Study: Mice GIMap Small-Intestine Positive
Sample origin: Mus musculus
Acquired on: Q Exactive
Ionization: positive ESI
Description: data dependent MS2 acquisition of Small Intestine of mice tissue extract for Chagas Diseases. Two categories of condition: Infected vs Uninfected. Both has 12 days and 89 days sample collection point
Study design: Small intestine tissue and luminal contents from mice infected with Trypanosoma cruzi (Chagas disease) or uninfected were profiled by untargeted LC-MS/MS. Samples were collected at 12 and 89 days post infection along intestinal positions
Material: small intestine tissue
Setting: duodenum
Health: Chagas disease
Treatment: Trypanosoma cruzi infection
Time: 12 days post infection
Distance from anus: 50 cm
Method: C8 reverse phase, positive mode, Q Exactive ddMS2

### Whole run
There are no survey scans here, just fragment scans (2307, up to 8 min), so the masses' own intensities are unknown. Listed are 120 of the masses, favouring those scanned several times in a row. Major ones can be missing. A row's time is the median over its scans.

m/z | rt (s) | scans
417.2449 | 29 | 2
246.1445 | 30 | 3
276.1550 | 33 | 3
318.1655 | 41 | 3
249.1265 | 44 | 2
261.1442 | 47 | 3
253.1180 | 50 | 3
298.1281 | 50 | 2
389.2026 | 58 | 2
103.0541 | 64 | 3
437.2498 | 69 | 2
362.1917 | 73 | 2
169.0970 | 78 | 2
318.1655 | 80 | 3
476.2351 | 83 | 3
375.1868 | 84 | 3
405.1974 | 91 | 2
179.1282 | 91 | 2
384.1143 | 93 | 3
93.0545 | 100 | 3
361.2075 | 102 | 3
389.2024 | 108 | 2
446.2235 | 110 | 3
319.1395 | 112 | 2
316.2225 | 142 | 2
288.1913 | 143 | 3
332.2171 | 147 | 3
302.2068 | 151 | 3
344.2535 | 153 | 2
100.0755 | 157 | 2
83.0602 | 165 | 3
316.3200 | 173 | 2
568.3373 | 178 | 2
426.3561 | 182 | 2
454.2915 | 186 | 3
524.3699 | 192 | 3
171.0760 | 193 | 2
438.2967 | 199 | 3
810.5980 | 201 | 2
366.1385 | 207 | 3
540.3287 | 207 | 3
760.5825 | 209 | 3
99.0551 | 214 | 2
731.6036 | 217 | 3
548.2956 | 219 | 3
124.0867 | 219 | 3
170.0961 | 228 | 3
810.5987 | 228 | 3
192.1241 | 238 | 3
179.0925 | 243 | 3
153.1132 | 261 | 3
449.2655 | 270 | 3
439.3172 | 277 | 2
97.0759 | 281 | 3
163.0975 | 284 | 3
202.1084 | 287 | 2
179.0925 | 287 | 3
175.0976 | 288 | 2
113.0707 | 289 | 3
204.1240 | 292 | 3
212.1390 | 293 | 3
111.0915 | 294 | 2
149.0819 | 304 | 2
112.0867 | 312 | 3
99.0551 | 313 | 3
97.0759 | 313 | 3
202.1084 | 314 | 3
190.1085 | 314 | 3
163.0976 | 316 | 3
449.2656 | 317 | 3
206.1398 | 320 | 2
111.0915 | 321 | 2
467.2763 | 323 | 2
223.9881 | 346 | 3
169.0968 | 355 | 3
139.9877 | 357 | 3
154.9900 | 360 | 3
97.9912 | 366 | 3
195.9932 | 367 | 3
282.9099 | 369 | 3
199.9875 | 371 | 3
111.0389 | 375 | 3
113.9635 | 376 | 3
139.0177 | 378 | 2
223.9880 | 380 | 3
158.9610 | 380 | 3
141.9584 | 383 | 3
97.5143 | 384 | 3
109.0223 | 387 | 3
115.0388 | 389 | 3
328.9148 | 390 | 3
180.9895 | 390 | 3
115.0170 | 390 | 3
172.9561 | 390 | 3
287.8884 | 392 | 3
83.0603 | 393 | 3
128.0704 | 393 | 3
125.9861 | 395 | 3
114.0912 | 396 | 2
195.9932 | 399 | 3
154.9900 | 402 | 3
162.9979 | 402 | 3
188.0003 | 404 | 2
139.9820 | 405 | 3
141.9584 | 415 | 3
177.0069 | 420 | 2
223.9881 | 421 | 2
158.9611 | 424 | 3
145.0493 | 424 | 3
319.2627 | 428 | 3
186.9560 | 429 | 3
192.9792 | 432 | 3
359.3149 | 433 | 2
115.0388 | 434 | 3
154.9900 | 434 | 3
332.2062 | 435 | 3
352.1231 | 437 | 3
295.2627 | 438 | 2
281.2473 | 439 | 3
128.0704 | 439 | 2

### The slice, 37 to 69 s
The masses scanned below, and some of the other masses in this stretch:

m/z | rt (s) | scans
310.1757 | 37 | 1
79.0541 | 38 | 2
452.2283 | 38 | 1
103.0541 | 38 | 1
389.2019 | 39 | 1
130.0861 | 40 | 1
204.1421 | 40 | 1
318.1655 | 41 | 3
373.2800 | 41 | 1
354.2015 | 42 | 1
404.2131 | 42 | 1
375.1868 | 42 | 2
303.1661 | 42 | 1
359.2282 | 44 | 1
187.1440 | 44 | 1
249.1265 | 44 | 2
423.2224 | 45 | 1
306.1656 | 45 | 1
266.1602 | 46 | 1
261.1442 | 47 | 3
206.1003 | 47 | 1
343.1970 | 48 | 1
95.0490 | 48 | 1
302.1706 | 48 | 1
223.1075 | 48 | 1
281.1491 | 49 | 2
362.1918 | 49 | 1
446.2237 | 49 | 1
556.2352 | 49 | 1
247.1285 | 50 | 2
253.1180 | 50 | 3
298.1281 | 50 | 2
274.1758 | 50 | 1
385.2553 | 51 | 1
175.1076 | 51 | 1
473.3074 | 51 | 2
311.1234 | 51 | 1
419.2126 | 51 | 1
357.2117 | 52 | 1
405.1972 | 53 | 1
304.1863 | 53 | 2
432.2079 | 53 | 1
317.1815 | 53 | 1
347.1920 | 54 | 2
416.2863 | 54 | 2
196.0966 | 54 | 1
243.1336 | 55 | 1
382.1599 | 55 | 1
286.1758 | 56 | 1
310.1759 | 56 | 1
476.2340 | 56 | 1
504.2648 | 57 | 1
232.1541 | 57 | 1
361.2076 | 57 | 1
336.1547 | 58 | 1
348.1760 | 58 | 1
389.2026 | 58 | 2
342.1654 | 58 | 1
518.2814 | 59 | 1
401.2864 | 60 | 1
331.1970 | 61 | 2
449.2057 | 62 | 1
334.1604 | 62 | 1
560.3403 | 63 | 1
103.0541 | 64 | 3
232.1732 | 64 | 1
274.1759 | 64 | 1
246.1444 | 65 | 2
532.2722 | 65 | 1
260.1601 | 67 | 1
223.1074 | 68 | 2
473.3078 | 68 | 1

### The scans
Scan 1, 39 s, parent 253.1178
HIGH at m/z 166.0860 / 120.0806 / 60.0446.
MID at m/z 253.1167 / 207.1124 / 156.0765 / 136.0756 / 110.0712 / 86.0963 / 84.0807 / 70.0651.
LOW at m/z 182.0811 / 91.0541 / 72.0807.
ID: Level 3: C12H16N2O4 | [M+H]+ | Ser-phe or isomer | NC(CO)C(=O)NC(Cc1ccccc1)C(=O)O.
Peaks: 253.1167 = C12H17N2O4+ precursor; 207.1124 = C11H15N2O2+ (CH2O2 lost); 166.0860 = C9H12NO2+ (C3H5NO2 lost); 136.0756 = C8H10NO+; 120.0806 = C8H10N+; 86.0963 = C5H12N+; 84.0807 = C5H10N+; 72.0807 = C4H10N+; 70.0651 = C4H8N+; 60.0446 = C2H6NO+

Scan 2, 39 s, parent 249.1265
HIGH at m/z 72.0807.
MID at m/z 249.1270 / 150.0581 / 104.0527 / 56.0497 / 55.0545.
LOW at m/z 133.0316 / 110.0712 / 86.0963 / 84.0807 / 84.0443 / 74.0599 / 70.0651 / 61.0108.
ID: C10H20N2O3S, [M+H]+: CSCCC(NC(=O)C(N)C(C)C)C(=O)O or an isomer (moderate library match).
Peaks: 249.1270 = C10H21N2O3S+ precursor; 150.0581 = C5H12NO2S+ (C5H9NO lost); 133.0316 = C5H9O2S+; 104.0527 = C4H10NS+; 86.0963 = C5H12N+; 84.0807 = C5H10N+; 84.0443 = C4H6NO+; 72.0807 = C4H10N+; 70.0651 = C4H8N+; 56.0497 = C3H6N+; 55.0545 = C4H7+

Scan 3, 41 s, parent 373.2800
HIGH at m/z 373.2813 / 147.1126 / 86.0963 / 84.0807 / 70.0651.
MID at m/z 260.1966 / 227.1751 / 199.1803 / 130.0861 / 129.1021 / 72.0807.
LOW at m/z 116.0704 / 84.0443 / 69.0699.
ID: Neutral formula C18H36N4O4 ([M+H]+); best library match isoleucylisoleucyllysine, SMILES CCC(C)C(N)C(=O)NC(C(=O)NC(CCCCN)C(=O)O)C(C)CC. Stereochemistry is not determined.
Peaks: 373.2813 = C18H37N4O4+ precursor; 260.1966 = C12H26N3O3+; 227.1751 = C12H23N2O2+; 199.1803 = C11H23N2O+; 147.1126 = C6H15N2O2+; 130.0861 = C6H12NO2+; 129.1021 = C6H13N2O+; 116.0704 = C5H10NO2+; 86.0963 = C5H12N+; 84.0807 = C5H10N+; 84.0443 = C4H6NO+; 72.0807 = C4H10N+; 70.0651 = C4H8N+

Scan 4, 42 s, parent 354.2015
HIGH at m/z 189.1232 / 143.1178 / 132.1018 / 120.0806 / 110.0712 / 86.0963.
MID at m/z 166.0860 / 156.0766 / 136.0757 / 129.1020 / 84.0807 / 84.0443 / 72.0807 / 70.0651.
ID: Ion formula probably C17H28N3O5+.
Peaks: 189.1232 = C8H17N2O3+; 166.0860 = C9H12NO2+; 156.0766 = C6H10N3O2+; 143.1178 = C7H15N2O+; 136.0757 = C8H10NO+; 132.1018 = C6H14NO2+; 129.1020 = C6H13N2O+; 120.0806 = C8H10N+; 110.0712 = C5H8N3+; 86.0963 = C5H12N+; 84.0807 = C5H10N+; 84.0443 = C4H6NO+; 72.0807 = C4H10N+; 70.0651 = C4H8N+

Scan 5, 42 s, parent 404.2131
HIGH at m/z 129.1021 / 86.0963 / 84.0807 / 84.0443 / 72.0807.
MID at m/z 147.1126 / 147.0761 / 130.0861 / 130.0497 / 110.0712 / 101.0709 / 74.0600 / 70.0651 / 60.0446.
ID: Ion formula probably C16H30N5O7+.
Peaks: 147.1126 = C6H15N2O2+; 147.0761 = C5H11N2O3+; 130.0861 = C6H12NO2+; 130.0497 = C5H8NO3+; 129.1021 = C6H13N2O+; 110.0712 = C5H8N3+; 101.0709 = C4H9N2O+; 86.0963 = C5H12N+; 84.0807 = C5H10N+; 84.0443 = C4H6NO+; 74.0600 = C3H8NO+; 72.0807 = C4H10N+; 70.0651 = C4H8N+; 60.0446 = C2H6NO+

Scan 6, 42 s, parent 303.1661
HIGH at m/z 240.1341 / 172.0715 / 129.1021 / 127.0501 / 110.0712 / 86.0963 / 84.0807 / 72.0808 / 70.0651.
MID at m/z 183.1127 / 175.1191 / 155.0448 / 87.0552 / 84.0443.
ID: C12H23N4O5+; most likely C12H22N4O5 as [M+H]+. No structure assigned.
Peaks: 240.1341 = C11H18N3O3+ (CH5NO2 lost); 183.1127 = C9H15N2O2+; 175.1191 = C6H15N4O2+; 172.0715 = C6H10N3O3+; 155.0448 = C6H7N2O3+; 129.1021 = C6H13N2O+; 127.0501 = C5H7N2O2+; 110.0712 = C5H8N3+; 87.0552 = C3H7N2O+; 86.0963 = C5H12N+; 84.0807 = C5H10N+; 84.0443 = C4H6NO+; 72.0808 = C4H10N+; 70.0651 = C4H8N+

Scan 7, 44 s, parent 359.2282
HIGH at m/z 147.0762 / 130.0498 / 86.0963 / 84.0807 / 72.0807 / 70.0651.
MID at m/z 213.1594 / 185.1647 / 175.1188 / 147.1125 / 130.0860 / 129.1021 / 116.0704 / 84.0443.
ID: Tentatively Leu-Val-Gln, CC(C)CC(N)C(=O)NC(C(=O)NC(CCC(N)=O)C(=O)O)C(C)C or a related isomer (C16H30N4O5, [M+H]+). Class: Polypeptides.
Peaks: 213.1594 = C11H21N2O2+; 185.1647 = C10H21N2O+; 175.1188 = C6H15N4O2+; 147.1125 = C6H15N2O2+; 147.0762 = C5H11N2O3+; 130.0860 = C6H12NO2+; 130.0498 = C5H8NO3+; 129.1021 = C6H13N2O+; 116.0704 = C5H10NO2+; 86.0963 = C5H12N+; 84.0807 = C5H10N+; 84.0443 = C4H6NO+; 72.0807 = C4H10N+; 70.0651 = C4H8N+

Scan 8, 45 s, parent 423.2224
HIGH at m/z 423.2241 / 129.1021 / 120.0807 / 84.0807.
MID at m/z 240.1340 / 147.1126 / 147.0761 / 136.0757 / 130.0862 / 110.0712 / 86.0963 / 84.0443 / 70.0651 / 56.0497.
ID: Tentatively glutamylphenylalanyllysine, NCCCCC(NC(=O)C(Cc1ccccc1)NC(=O)C(N)CCC(=O)O)C(=O)O or a related isomer (C20H30N4O6, [M+H]+).
Peaks: 423.2241 = C20H31N4O6+ precursor; 240.1340 = C11H18N3O3+; 147.1126 = C6H15N2O2+; 147.0761 = C5H11N2O3+; 136.0757 = C8H10NO+; 130.0862 = C6H12NO2+; 129.1021 = C6H13N2O+; 120.0807 = C8H10N+; 110.0712 = C5H8N3+; 86.0963 = C5H12N+; 84.0807 = C5H10N+; 84.0443 = C4H6NO+; 70.0651 = C4H8N+; 56.0497 = C3H6N+

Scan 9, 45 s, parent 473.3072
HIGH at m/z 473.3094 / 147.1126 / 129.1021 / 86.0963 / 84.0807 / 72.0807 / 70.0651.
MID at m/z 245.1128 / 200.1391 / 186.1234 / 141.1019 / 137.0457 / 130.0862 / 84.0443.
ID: C21H41N6O6+; most likely C21H40N6O6 as [M+H]+. No structure assigned. Class: Polypeptides.
Chance of each structure for C21H40N6O6 [M+H]+: CC(C)CC(NC(=O)C(N)CC(N)=O)C(=O)NC(C(=O)NC(CCCCN)C(=O)O)C(C)C (in silico) (0.17); CCC(C)C(NC(=O)C(N)CC(N)=O)C(=O)NC(C(=O)NC(CCCCN)C(=O)O)C(C)C (in silico) (0.05); other (0.78)
Peaks: 473.3094 = C21H41N6O6+ precursor; 245.1128 = C10H17N2O5+; 200.1391 = C9H18N3O2+; 186.1234 = C8H16N3O2+; 147.1126 = C6H15N2O2+; 141.1019 = C7H13N2O+; 137.0457 = C5H5N4O+; 130.0862 = C6H12NO2+; 129.1021 = C6H13N2O+; 86.0963 = C5H12N+; 84.0807 = C5H10N+; 84.0443 = C4H6NO+; 72.0807 = C4H10N+; 70.0651 = C4H8N+

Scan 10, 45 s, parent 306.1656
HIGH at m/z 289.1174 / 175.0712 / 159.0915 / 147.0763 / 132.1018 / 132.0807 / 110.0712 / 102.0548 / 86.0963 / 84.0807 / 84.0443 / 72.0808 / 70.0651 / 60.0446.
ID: Tentatively Ser-Ser-Ile, CCC(C)C(NC(=O)C(CO)NC(=O)C(N)CO)C(=O)O or a related isomer (C12H23N3O6, [M+H]+).
Chance of each structure for C12H23N3O6 [M+H]+: Ser-Ser-Ile, CCC(C)C(NC(=O)C(CO)NC(=O)C(N)CO)C(=O)O (0.12); Ser-Ser-Leu, CC(C)CC(NC(=O)C(CO)NC(=O)C(N)CO)C(=O)O (0.07); other (0.81)
Peaks: 175.0712 = C6H11N2O4+; 159.0915 = C10H11N2+; 147.0763 = C5H11N2O3+; 132.1018 = C6H14NO2+; 132.0807 = C9H10N+; 110.0712 = C5H8N3+; 102.0548 = C4H8NO2+; 86.0963 = C5H12N+; 84.0807 = C5H10N+; 84.0443 = C4H6NO+; 72.0808 = C4H10N+; 70.0651 = C4H8N+; 60.0446 = C2H6NO+

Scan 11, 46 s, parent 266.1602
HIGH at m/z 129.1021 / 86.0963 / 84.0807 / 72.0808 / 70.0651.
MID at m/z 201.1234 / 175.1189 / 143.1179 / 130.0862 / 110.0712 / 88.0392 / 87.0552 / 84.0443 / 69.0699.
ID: Ion formula probably C11H24NO6+. This ion alone may not settle the call.
Peaks: 130.0862 = C6H12NO2+; 88.0392 = C3H6NO2+; 86.0963 = C5H12N+; 84.0807 = C5H10N+; 84.0443 = C4H6NO+; 72.0808 = C4H10N+; 70.0651 = C4H8N+; 69.0699 = C5H9+

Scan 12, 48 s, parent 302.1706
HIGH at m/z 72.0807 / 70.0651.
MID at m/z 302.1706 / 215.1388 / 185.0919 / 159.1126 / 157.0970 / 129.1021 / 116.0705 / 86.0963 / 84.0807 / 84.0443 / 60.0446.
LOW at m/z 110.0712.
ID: C13H24N3O5+; most likely C13H23N3O5 as [M+H]+. No structure assigned.
Chance of each structure for C13H23N3O5 [M+H]+: Ser-Pro-Val, CC(C)C(NC(=O)C1CCCN1C(=O)C(N)CO)C(=O)O (0.15); Ser-Val-Pro, CC(C)C(NC(=O)C(N)CO)C(=O)N1CCCC1C(=O)O (0.10); Pro-Ser-Val, CC(C)C(NC(=O)C(CO)NC(=O)C1CCCN1)C(=O)O (0.07); other (0.68)
Peaks: 302.1706 = C13H24N3O5+ precursor; 215.1388 = C10H19N2O3+ (C3H5NO2 lost); 185.0919 = C8H13N2O3+; 159.1126 = C7H15N2O2+; 157.0970 = C7H13N2O2+; 129.1021 = C6H13N2O+; 116.0705 = C5H10NO2+; 110.0712 = C5H8N3+; 86.0963 = C5H12N+; 84.0807 = C5H10N+; 84.0443 = C4H6NO+; 72.0807 = C4H10N+; 70.0651 = C4H8N+; 60.0446 = C2H6NO+

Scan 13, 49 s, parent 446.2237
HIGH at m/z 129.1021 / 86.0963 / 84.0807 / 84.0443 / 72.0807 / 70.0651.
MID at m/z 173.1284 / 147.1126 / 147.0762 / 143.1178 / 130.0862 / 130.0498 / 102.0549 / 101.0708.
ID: C18H32N5O8+; most likely C18H31N5O8 as [M+H]+. No structure assigned.
Peaks: 173.1284 = C8H17N2O2+; 147.1126 = C6H15N2O2+; 147.0762 = C5H11N2O3+; 143.1178 = C7H15N2O+; 130.0862 = C6H12NO2+; 130.0498 = C5H8NO3+; 129.1021 = C6H13N2O+; 102.0549 = C4H8NO2+; 101.0708 = C4H9N2O+; 86.0963 = C5H12N+; 84.0807 = C5H10N+; 84.0443 = C4H6NO+; 72.0807 = C4H10N+; 70.0651 = C4H8N+

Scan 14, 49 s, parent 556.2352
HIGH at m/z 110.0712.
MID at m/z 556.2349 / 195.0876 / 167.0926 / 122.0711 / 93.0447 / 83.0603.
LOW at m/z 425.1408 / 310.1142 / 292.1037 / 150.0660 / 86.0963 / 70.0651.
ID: C22H34N7O10+; most likely C22H33N7O10 as [M+H]+. No structure assigned.
Chance of each structure for C22H33N7O10 [M+H]+: CC(C)CC(NC(=O)C(CC(=O)O)NC(=O)C(CC(=O)O)NC(=O)CNC(=O)C(N)Cc1cnc[nH]1)C(=O)O (in silico) (0.08); CCC(C)C(NC(=O)C(CC(=O)O)NC(=O)C(CC(=O)O)NC(=O)CNC(=O)C(N)Cc1cnc[nH]1)C(=O)O (in silico) (0.06); other (0.86)
Peaks: 556.2349 = C22H34N7O10+ precursor; 195.0876 = C8H11N4O2+; 167.0926 = C7H11N4O+; 122.0711 = C6H8N3+; 110.0712 = C5H8N3+; 93.0447 = C5H5N2+; 83.0603 = C4H7N2+

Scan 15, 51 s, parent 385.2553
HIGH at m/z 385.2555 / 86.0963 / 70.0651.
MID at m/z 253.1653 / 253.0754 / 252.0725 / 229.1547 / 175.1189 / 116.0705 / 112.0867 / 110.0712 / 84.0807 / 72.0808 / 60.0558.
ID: C17H33N6O4+; most likely C17H32N6O4 as [M+H]+. No structure assigned. Class: Polypeptides.
Chance of each structure for C17H32N6O4 [M+H]+: leucylprolylarginine, CC(C)CC(N)C(=O)N1CCCC1C(=O)NC(CCCN=C(N)N)C(=O)O (0.18); Ile-Pro-Arg, CCC(C)C(N)C(=O)N1CCCC1C(=O)NC(CCCN=C(N)N)C(=O)O (0.12); other (0.70)
Peaks: 385.2555 = C17H33N6O4+ precursor; 253.1653 = C12H21N4O2+; 229.1547 = C11H21N2O3+; 175.1189 = C6H15N4O2+; 116.0705 = C5H10NO2+; 112.0867 = C5H10N3+; 110.0712 = C5H8N3+; 86.0963 = C5H12N+; 84.0807 = C5H10N+; 72.0808 = C4H10N+; 70.0651 = C4H8N+

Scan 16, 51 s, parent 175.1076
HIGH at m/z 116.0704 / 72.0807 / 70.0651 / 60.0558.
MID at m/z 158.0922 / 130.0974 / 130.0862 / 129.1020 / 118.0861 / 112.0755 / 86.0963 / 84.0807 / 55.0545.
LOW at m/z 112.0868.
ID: C7H15N2O3+; most likely C7H14N2O3 as [M+H]+. No structure assigned.
Chance of each structure for C7H14N2O3 [M+H]+: Gly-Val, CC(C)C(NC(=O)CN)C(=O)O (0.49); other (0.51)
Peaks: 130.0862 = C6H12NO2+ (CH3NO lost); 129.1020 = C6H13N2O+ (CH2O2 lost); 118.0861 = C5H12NO2+ (C2H3NO lost); 116.0704 = C5H10NO2+ (C2H5NO lost); 112.0755 = C6H10NO+ (CH5NO2 lost); 86.0963 = C5H12N+ (C2H3NO3 lost); 84.0807 = C5H10N+ (C2H5NO3 lost); 72.0807 = C4H10N+; 70.0651 = C4H8N+; 55.0545 = C4H7+

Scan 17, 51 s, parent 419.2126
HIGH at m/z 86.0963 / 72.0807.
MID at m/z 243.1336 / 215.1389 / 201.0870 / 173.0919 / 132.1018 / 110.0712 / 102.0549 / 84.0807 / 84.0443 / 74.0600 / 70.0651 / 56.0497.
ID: C17H31N4O8+; most likely C17H30N4O8 as [M+H]+. No structure assigned.
Peaks: 243.1336 = C11H19N2O4+; 215.1389 = C10H19N2O3+; 201.0870 = C8H13N2O4+; 173.0919 = C7H13N2O3+; 132.1018 = C6H14NO2+; 110.0712 = C5H8N3+; 102.0549 = C4H8NO2+; 86.0963 = C5H12N+; 84.0807 = C5H10N+; 84.0443 = C4H6NO+; 74.0600 = C3H8NO+; 72.0807 = C4H10N+; 70.0651 = C4H8N+; 56.0497 = C3H6N+

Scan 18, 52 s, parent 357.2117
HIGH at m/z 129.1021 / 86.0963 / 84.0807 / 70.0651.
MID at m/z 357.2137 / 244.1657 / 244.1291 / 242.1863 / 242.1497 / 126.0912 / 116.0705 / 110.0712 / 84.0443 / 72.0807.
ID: C16H29N4O5+; most likely C16H28N4O5 as [M+H]+. No structure assigned.
Chance of each structure for C16H28N4O5 [M+H]+: CC(=O)NC(C)C(=O)NC(CCCCN)C(=O)N1CCCC1C(=O)O (in silico) (0.18); other (0.82)
Peaks: 357.2137 = C16H29N4O5+ precursor; 244.1657 = C11H22N3O3+; 244.1291 = C10H18N3O4+; 242.1863 = C12H24N3O2+; 242.1497 = C11H20N3O3+; 129.1021 = C6H13N2O+; 126.0912 = C7H12NO+; 116.0705 = C5H10NO2+; 110.0712 = C5H8N3+; 86.0963 = C5H12N+; 84.0807 = C5H10N+; 84.0443 = C4H6NO+; 72.0807 = C4H10N+; 70.0651 = C4H8N+

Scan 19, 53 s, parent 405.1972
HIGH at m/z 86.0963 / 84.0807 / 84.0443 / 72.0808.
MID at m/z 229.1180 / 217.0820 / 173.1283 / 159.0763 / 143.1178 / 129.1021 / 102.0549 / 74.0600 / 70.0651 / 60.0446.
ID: C16H29N4O8+; most likely C16H28N4O8 as [M+H]+. No structure assigned. Class: Polypeptides.
Peaks: 229.1180 = C10H17N2O4+; 217.0820 = C8H13N2O5+; 173.1283 = C8H17N2O2+; 159.0763 = C6H11N2O3+; 143.1178 = C7H15N2O+; 129.1021 = C6H13N2O+; 102.0549 = C4H8NO2+; 86.0963 = C5H12N+; 84.0807 = C5H10N+; 84.0443 = C4H6NO+; 74.0600 = C3H8NO+; 72.0808 = C4H10N+; 70.0651 = C4H8N+; 60.0446 = C2H6NO+

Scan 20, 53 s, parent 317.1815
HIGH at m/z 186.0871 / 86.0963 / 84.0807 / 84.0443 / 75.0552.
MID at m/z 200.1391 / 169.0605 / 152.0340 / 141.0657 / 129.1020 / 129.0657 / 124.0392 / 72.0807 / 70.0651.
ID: C13H25N4O5+; most likely C13H24N4O5 as [M+H]+. No structure assigned.
Chance of each structure for C13H24N4O5 [M+H]+: Gly-Gln-Ile, CCC(C)C(NC(=O)C(CCC(N)=O)NC(=O)CN)C(=O)O (0.31); Gly-Gln-Leu, CC(C)CC(NC(=O)C(CCC(N)=O)NC(=O)CN)C(=O)O (0.05); other (0.64)
Peaks: 200.1391 = C9H18N3O2+; 186.0871 = C7H12N3O3+; 169.0605 = C7H9N2O3+; 152.0340 = C7H6NO3+; 141.0657 = C6H9N2O2+; 129.1020 = C6H13N2O+; 129.0657 = C5H9N2O2+; 124.0392 = C6H6NO2+; 86.0963 = C5H12N+; 84.0807 = C5H10N+; 84.0443 = C4H6NO+; 75.0552 = C2H7N2O+; 72.0807 = C4H10N+; 70.0651 = C4H8N+

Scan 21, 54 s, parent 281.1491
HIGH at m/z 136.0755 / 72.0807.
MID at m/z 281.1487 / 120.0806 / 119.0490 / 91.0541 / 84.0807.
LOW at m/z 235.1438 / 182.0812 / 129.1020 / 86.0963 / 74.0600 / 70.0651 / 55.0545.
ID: [M+H]+ of C14H20N2O4. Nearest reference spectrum Tyrosyl-Valine, CC(C)C(NC(=O)C(N)Cc1ccc(O)cc1)C(=O)O; the fit is partial, so an isomer is as likely.
Peaks: 281.1487 = C14H21N2O4+ precursor; 235.1438 = C13H19N2O2+ (CH2O2 lost); 182.0812 = C9H12NO3+ (C5H9NO lost); 136.0755 = C8H10NO+; 119.0490 = C8H7O+; 91.0541 = C7H7+; 86.0963 = C5H12N+; 72.0807 = C4H10N+; 70.0651 = C4H8N+

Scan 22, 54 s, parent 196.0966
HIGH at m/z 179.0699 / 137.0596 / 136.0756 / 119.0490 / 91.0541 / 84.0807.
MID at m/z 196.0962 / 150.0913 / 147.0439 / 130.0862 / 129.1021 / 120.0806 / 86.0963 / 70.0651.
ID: C10H13NO3, [M+H]+: Tyrosine methyl ester or an isomer (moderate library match). COC(=O)C(N)Cc1ccc(O)cc1.
Peaks: 196.0962 = C10H14NO3+ precursor; 179.0699 = C10H11O3+ (NH3 lost); 147.0439 = C9H7O2+; 137.0596 = C8H9O2+ (C2H5NO lost); 136.0756 = C8H10NO+ (C2H4O2 lost); 119.0490 = C8H7O+ (C2H7NO2 lost); 91.0541 = C7H7+

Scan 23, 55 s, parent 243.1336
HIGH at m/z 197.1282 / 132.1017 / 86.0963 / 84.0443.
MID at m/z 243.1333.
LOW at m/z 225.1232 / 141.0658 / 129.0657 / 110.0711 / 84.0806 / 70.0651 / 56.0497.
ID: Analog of Pyroglutamylvaline (CC(C)C(NC(=O)C1CCC(=O)N1)C(=O)O); mass difference +14.0157, +CH2. Likely C11H18N2O4, observed as [M+H]+. Most simply one more CH2 (methylated form or homolog), position undetermined. The link is tentative.
Peaks: 243.1333 = C11H19N2O4+ precursor; 225.1232 = C11H17N2O3+ (H2O lost); 197.1282 = C10H17N2O2+ (CH2O2 lost); 132.1017 = C6H14NO2+; 129.0657 = C5H9N2O2+; 86.0963 = C5H12N+; 84.0806 = C5H10N+; 84.0443 = C4H6NO+; 70.0651 = C4H8N+; 56.0497 = C3H6N+

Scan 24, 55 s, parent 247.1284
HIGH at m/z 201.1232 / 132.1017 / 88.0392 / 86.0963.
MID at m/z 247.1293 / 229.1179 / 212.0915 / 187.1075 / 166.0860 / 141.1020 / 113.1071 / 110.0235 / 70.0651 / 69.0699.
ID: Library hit: aspartylleucine; C10H18N2O5; [M+H]+; CC(C)CC(NC(=O)C(N)CC(=O)O)C(=O)O. Stereochemistry is not determined.
Peaks: 247.1293 = C10H19N2O5+ precursor; 229.1179 = C10H17N2O4+ (H2O lost); 212.0915 = C10H14NO4+ (H2O + NH3 lost); 201.1232 = C9H17N2O3+ (CH2O2 lost); 187.1075 = C8H15N2O3+ (C2H4O2 lost); 166.0860 = C9H12NO2+; 141.1020 = C7H13N2O+; 132.1017 = C6H14NO2+; 113.1071 = C6H13N2+; 110.0235 = C5H4NO2+; 88.0392 = C3H6NO2+; 86.0963 = C5H12N+; 70.0651 = C4H8N+; 69.0699 = C5H9+

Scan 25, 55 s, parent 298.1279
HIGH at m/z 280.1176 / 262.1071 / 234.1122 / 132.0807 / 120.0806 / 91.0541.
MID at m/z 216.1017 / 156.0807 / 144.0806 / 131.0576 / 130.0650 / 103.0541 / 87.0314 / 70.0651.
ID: C14H20NO6+; most likely C14H19NO6 as [M+H]+. No structure assigned.
Chance of each structure for C14H19NO6 [M+H]+: O=C(O)C(Cc1ccccc1)NCC1(O)OCC(O)C1O (0.24); O=C(O)C(Cc1ccccc1)NCC(=O)C(O)C(O)CO (0.19); other (0.57)
Peaks: 280.1176 = C14H18NO5+ (H2O lost); 262.1071 = C14H16NO4+ (2 H2O lost); 234.1122 = C13H16NO3+ (CH2O2 + H2O lost); 216.1017 = C13H14NO2+; 156.0807 = C11H10N+; 144.0806 = C10H10N+; 132.0807 = C9H10N+; 130.0650 = C9H8N+; 120.0806 = C8H10N+; 103.0541 = C8H7+; 91.0541 = C7H7+; 70.0651 = C4H8N+

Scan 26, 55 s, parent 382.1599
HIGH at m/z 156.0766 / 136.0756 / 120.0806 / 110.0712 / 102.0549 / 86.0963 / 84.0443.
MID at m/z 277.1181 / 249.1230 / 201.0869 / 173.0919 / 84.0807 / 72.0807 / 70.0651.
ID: C17H24N3O7+; most likely C17H23N3O7 as [M+H]+. No structure assigned.
Chance of each structure for C17H23N3O7 [M+H]+: Phe-Glu-Ser, NC(Cc1ccccc1)C(=O)NC(CCC(=O)O)C(=O)NC(CO)C(=O)O (0.24); Glu-Phe-Ser, NC(CCC(=O)O)C(=O)NC(Cc1ccccc1)C(=O)NC(CO)C(=O)O (0.10); other (0.66)
Peaks: 277.1181 = C14H17N2O4+; 249.1230 = C13H17N2O3+; 201.0869 = C8H13N2O4+; 173.0919 = C7H13N2O3+; 156.0766 = C6H10N3O2+; 136.0756 = C8H10NO+; 120.0806 = C8H10N+; 110.0712 = C5H8N3+; 102.0549 = C4H8NO2+; 86.0963 = C5H12N+; 84.0807 = C5H10N+; 84.0443 = C4H6NO+; 72.0807 = C4H10N+; 70.0651 = C4H8N+

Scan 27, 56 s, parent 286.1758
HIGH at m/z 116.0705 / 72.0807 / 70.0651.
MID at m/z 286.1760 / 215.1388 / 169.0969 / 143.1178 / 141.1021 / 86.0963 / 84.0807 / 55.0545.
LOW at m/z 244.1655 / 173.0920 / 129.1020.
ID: C13H24N3O4+; most likely C13H23N3O4 as [M+H]+. No structure assigned.
Peaks: 286.1760 = C13H24N3O4+ precursor; 244.1655 = C11H22N3O3+ (C2H2O lost); 215.1388 = C10H19N2O3+ (C3H5NO lost); 173.0920 = C7H13N2O3+; 169.0969 = C8H13N2O2+; 143.1178 = C7H15N2O+; 141.1021 = C7H13N2O+; 116.0705 = C5H10NO2+; 86.0963 = C5H12N+; 84.0807 = C5H10N+; 72.0807 = C4H10N+; 70.0651 = C4H8N+; 55.0545 = C4H7+

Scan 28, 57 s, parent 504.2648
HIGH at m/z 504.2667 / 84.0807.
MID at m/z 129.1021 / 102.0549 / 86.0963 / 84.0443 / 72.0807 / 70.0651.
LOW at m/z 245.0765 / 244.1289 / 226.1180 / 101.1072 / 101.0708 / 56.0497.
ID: Composition C21H38N5O9+; not identified further.
Peaks: 504.2667 = C21H38N5O9+ precursor; 129.1021 = C6H13N2O+; 102.0549 = C4H8NO2+; 86.0963 = C5H12N+; 84.0807 = C5H10N+; 84.0443 = C4H6NO+; 72.0807 = C4H10N+; 70.0651 = C4H8N+; 56.0497 = C3H6N+

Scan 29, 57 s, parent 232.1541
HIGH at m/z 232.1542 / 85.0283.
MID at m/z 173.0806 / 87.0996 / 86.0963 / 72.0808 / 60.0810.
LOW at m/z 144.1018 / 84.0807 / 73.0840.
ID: C11H22NO4, seen as [M]+: CAR 4:0.
Peaks: 232.1542 = C11H22NO4+ precursor; 173.0806 = C8H13O4+ (C3H9N lost); 144.1018 = C7H14NO2+ (C4H8O2 lost); 85.0283 = C4H5O2+; 60.0810 = C3H10N+

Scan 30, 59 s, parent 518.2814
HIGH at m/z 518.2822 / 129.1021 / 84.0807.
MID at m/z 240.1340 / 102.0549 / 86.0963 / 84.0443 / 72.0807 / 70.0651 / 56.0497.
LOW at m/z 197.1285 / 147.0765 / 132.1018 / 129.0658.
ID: Composition C22H40N5O9+; not identified further.
Peaks: 518.2822 = C22H40N5O9+ precursor; 240.1340 = C11H18N3O3+; 197.1285 = C10H17N2O2+; 132.1018 = C6H14NO2+; 129.1021 = C6H13N2O+; 102.0549 = C4H8NO2+; 86.0963 = C5H12N+; 84.0807 = C5H10N+; 84.0443 = C4H6NO+; 72.0807 = C4H10N+; 70.0651 = C4H8N+; 56.0497 = C3H6N+

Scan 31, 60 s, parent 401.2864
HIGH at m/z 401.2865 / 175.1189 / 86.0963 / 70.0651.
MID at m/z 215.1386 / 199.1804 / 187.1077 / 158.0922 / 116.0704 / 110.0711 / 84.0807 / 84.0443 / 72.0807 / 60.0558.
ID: Formula C18H36N6O4, ion [M+H]+. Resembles leucylisoleucylarginine (CCC(C)C(NC(=O)C(N)CC(C)C)C(=O)NC(CCCN=C(N)N)C(=O)O) but not peak for peak; possibly an isomer. The isomer leucylleucylarginine (CC(C)CC(N)C(=O)NC(CC(C)C)C(=O)NC(CCCN=C(N)N)C(=O)O) fits about as well.
Peaks: 401.2865 = C18H37N6O4+ precursor; 199.1804 = C11H23N2O+; 187.1077 = C8H15N2O3+; 175.1189 = C6H15N4O2+; 158.0922 = C6H12N3O2+; 116.0704 = C5H10NO2+; 110.0711 = C5H8N3+; 86.0963 = C5H12N+; 84.0807 = C5H10N+; 84.0443 = C4H6NO+; 72.0807 = C4H10N+; 70.0651 = C4H8N+

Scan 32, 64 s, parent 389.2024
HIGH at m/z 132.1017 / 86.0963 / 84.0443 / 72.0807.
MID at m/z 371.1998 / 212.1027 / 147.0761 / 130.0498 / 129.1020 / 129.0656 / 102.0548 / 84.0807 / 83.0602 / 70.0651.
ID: C16H29N4O7+; most likely C16H28N4O7 as [M+H]+. No structure assigned.
Chance of each structure for C16H28N4O7 [M+H]+: Gln-Glu-Ile, CCC(C)C(NC(=O)C(CCC(=O)O)NC(=O)C(N)CCC(N)=O)C(=O)O (0.06); Glu-Gln-Ile, CCC(C)C(NC(=O)C(CCC(N)=O)NC(=O)C(N)CCC(=O)O)C(=O)O (0.04); other (0.90)
Peaks: 212.1027 = C9H14N3O3+; 147.0761 = C5H11N2O3+; 132.1017 = C6H14NO2+; 130.0498 = C5H8NO3+; 129.1020 = C6H13N2O+; 129.0656 = C5H9N2O2+; 102.0548 = C4H8NO2+; 86.0963 = C5H12N+; 84.0807 = C5H10N+; 84.0443 = C4H6NO+; 83.0602 = C4H7N2+; 72.0807 = C4H10N+; 70.0651 = C4H8N+

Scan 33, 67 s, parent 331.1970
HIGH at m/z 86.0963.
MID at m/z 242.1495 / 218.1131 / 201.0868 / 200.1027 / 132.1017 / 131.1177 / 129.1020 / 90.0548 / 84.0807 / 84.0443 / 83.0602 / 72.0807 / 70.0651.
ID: C14H27N4O5+; most likely C14H26N4O5 as [M+H]+. No structure assigned.
Chance of each structure for C14H26N4O5 [M+H]+: Leu-Gln-Ala, CC(C)CC(N)C(=O)NC(CCC(N)=O)C(=O)NC(C)C(=O)O (0.16); Ile-Gln-Ala, CCC(C)C(N)C(=O)NC(CCC(N)=O)C(=O)NC(C)C(=O)O (0.06); other (0.78)
Peaks: 242.1495 = C11H20N3O3+ (C3H7NO2 lost); 218.1131 = C8H16N3O4+; 201.0868 = C8H13N2O4+; 200.1027 = C8H14N3O3+; 132.1017 = C6H14NO2+; 131.1177 = C6H15N2O+; 129.1020 = C6H13N2O+; 90.0548 = C3H8NO2+; 86.0963 = C5H12N+; 84.0807 = C5H10N+; 84.0443 = C4H6NO+; 83.0602 = C4H7N2+; 72.0807 = C4H10N+; 70.0651 = C4H8N+

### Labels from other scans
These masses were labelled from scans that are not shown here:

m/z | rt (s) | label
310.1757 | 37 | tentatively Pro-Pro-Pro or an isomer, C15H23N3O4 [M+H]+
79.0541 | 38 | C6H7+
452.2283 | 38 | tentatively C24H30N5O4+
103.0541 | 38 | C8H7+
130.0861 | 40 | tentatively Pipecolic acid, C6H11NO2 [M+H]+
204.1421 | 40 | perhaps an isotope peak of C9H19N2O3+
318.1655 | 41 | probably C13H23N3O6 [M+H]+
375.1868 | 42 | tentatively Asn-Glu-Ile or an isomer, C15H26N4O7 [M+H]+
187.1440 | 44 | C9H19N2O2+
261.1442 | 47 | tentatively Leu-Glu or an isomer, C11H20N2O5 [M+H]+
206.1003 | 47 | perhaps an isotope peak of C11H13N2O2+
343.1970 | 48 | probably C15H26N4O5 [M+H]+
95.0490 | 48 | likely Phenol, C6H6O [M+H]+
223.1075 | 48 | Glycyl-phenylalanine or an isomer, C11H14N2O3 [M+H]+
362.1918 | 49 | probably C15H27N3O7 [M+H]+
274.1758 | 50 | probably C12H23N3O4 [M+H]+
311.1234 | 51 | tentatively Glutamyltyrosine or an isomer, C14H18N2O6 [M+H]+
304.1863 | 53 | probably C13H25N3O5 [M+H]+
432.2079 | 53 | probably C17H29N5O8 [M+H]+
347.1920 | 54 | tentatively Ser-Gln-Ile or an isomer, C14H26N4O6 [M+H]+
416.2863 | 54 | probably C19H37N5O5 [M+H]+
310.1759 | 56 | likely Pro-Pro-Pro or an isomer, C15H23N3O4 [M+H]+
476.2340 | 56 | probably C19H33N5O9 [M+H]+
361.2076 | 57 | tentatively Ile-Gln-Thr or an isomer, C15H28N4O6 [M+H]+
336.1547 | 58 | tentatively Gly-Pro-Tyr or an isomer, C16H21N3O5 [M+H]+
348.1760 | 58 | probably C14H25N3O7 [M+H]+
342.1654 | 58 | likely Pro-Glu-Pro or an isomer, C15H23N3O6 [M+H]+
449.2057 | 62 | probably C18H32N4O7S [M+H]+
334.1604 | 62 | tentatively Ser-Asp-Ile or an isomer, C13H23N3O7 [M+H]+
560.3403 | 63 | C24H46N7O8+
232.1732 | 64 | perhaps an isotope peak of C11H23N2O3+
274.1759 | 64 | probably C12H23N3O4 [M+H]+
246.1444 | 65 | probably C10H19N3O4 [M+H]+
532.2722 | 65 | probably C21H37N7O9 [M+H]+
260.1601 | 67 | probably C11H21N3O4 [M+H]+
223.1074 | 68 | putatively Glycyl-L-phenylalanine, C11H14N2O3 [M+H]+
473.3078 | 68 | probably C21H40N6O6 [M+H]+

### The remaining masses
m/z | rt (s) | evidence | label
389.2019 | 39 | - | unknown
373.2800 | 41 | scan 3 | putatively isoleucylisoleucyllysine or an isomer, C18H36N4O4 [M+H]+
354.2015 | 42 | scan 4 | tentatively C17H28N3O5+
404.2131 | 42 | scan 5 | tentatively C16H30N5O7+
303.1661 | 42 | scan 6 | probably C12H22N4O5 [M+H]+
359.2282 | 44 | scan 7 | tentatively Leu-Val-Gln or an isomer, C16H30N4O5 [M+H]+
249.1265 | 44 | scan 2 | tentatively CSCCC(NC(=O)C(N)C(C)C)C(=O)O or an isomer, C10H20N2O3S [M+H]+
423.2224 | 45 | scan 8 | tentatively glutamylphenylalanyllysine or an isomer, C20H30N4O6 [M+H]+
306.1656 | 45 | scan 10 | tentatively Ser-Ser-Ile or an isomer, C12H23N3O6 [M+H]+
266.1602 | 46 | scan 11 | tentatively C11H24NO6+
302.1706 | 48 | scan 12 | probably C13H23N3O5 [M+H]+
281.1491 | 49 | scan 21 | tentatively Tyrosyl-Valine or an isomer, C14H20N2O4 [M+H]+
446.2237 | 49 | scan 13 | probably C18H31N5O8 [M+H]+
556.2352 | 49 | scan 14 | probably C22H33N7O10 [M+H]+
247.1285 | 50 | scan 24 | putatively aspartylleucine or an isomer, C10H18N2O5 [M+H]+
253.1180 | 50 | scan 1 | tentatively Ser-phe or an isomer, C12H16N2O4 [M+H]+
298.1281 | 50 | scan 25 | probably C14H19NO6 [M+H]+
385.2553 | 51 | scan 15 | probably C17H32N6O4 [M+H]+
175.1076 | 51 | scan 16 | probably C7H14N2O3 [M+H]+
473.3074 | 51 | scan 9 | probably C21H40N6O6 [M+H]+
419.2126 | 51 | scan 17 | probably C17H30N4O8 [M+H]+
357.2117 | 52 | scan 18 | probably C16H28N4O5 [M+H]+
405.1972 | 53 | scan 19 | probably C16H28N4O8 [M+H]+
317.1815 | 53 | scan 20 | probably C13H24N4O5 [M+H]+
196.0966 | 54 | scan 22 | tentatively Tyrosine methyl ester or an isomer, C10H13NO3 [M+H]+
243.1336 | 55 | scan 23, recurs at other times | probably C11H18N2O4 [M+H]+ (perhaps background, or a peak's tail)
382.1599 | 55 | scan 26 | probably C17H23N3O7 [M+H]+
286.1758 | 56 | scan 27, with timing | probably [M+H-H2O]+ of the molecule that gives 304.1863 (C13H25N3O5)
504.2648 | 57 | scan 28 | C21H38N5O9+
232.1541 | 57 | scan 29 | putatively CAR 4:0, C11H22NO4 [M]+
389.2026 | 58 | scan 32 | probably C16H28N4O7 [M+H]+
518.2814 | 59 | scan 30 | C22H40N5O9+
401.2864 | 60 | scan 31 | tentatively leucylisoleucylarginine or an isomer, C18H36N6O4 [M+H]+
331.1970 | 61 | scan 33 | probably C14H26N4O5 [M+H]+
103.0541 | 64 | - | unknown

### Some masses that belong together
- At 53 s, 2 masses probably come from one molecule, C13H25N3O5: 304.1863 [M+H]+ and 286.1758 [M+H-H2O]+.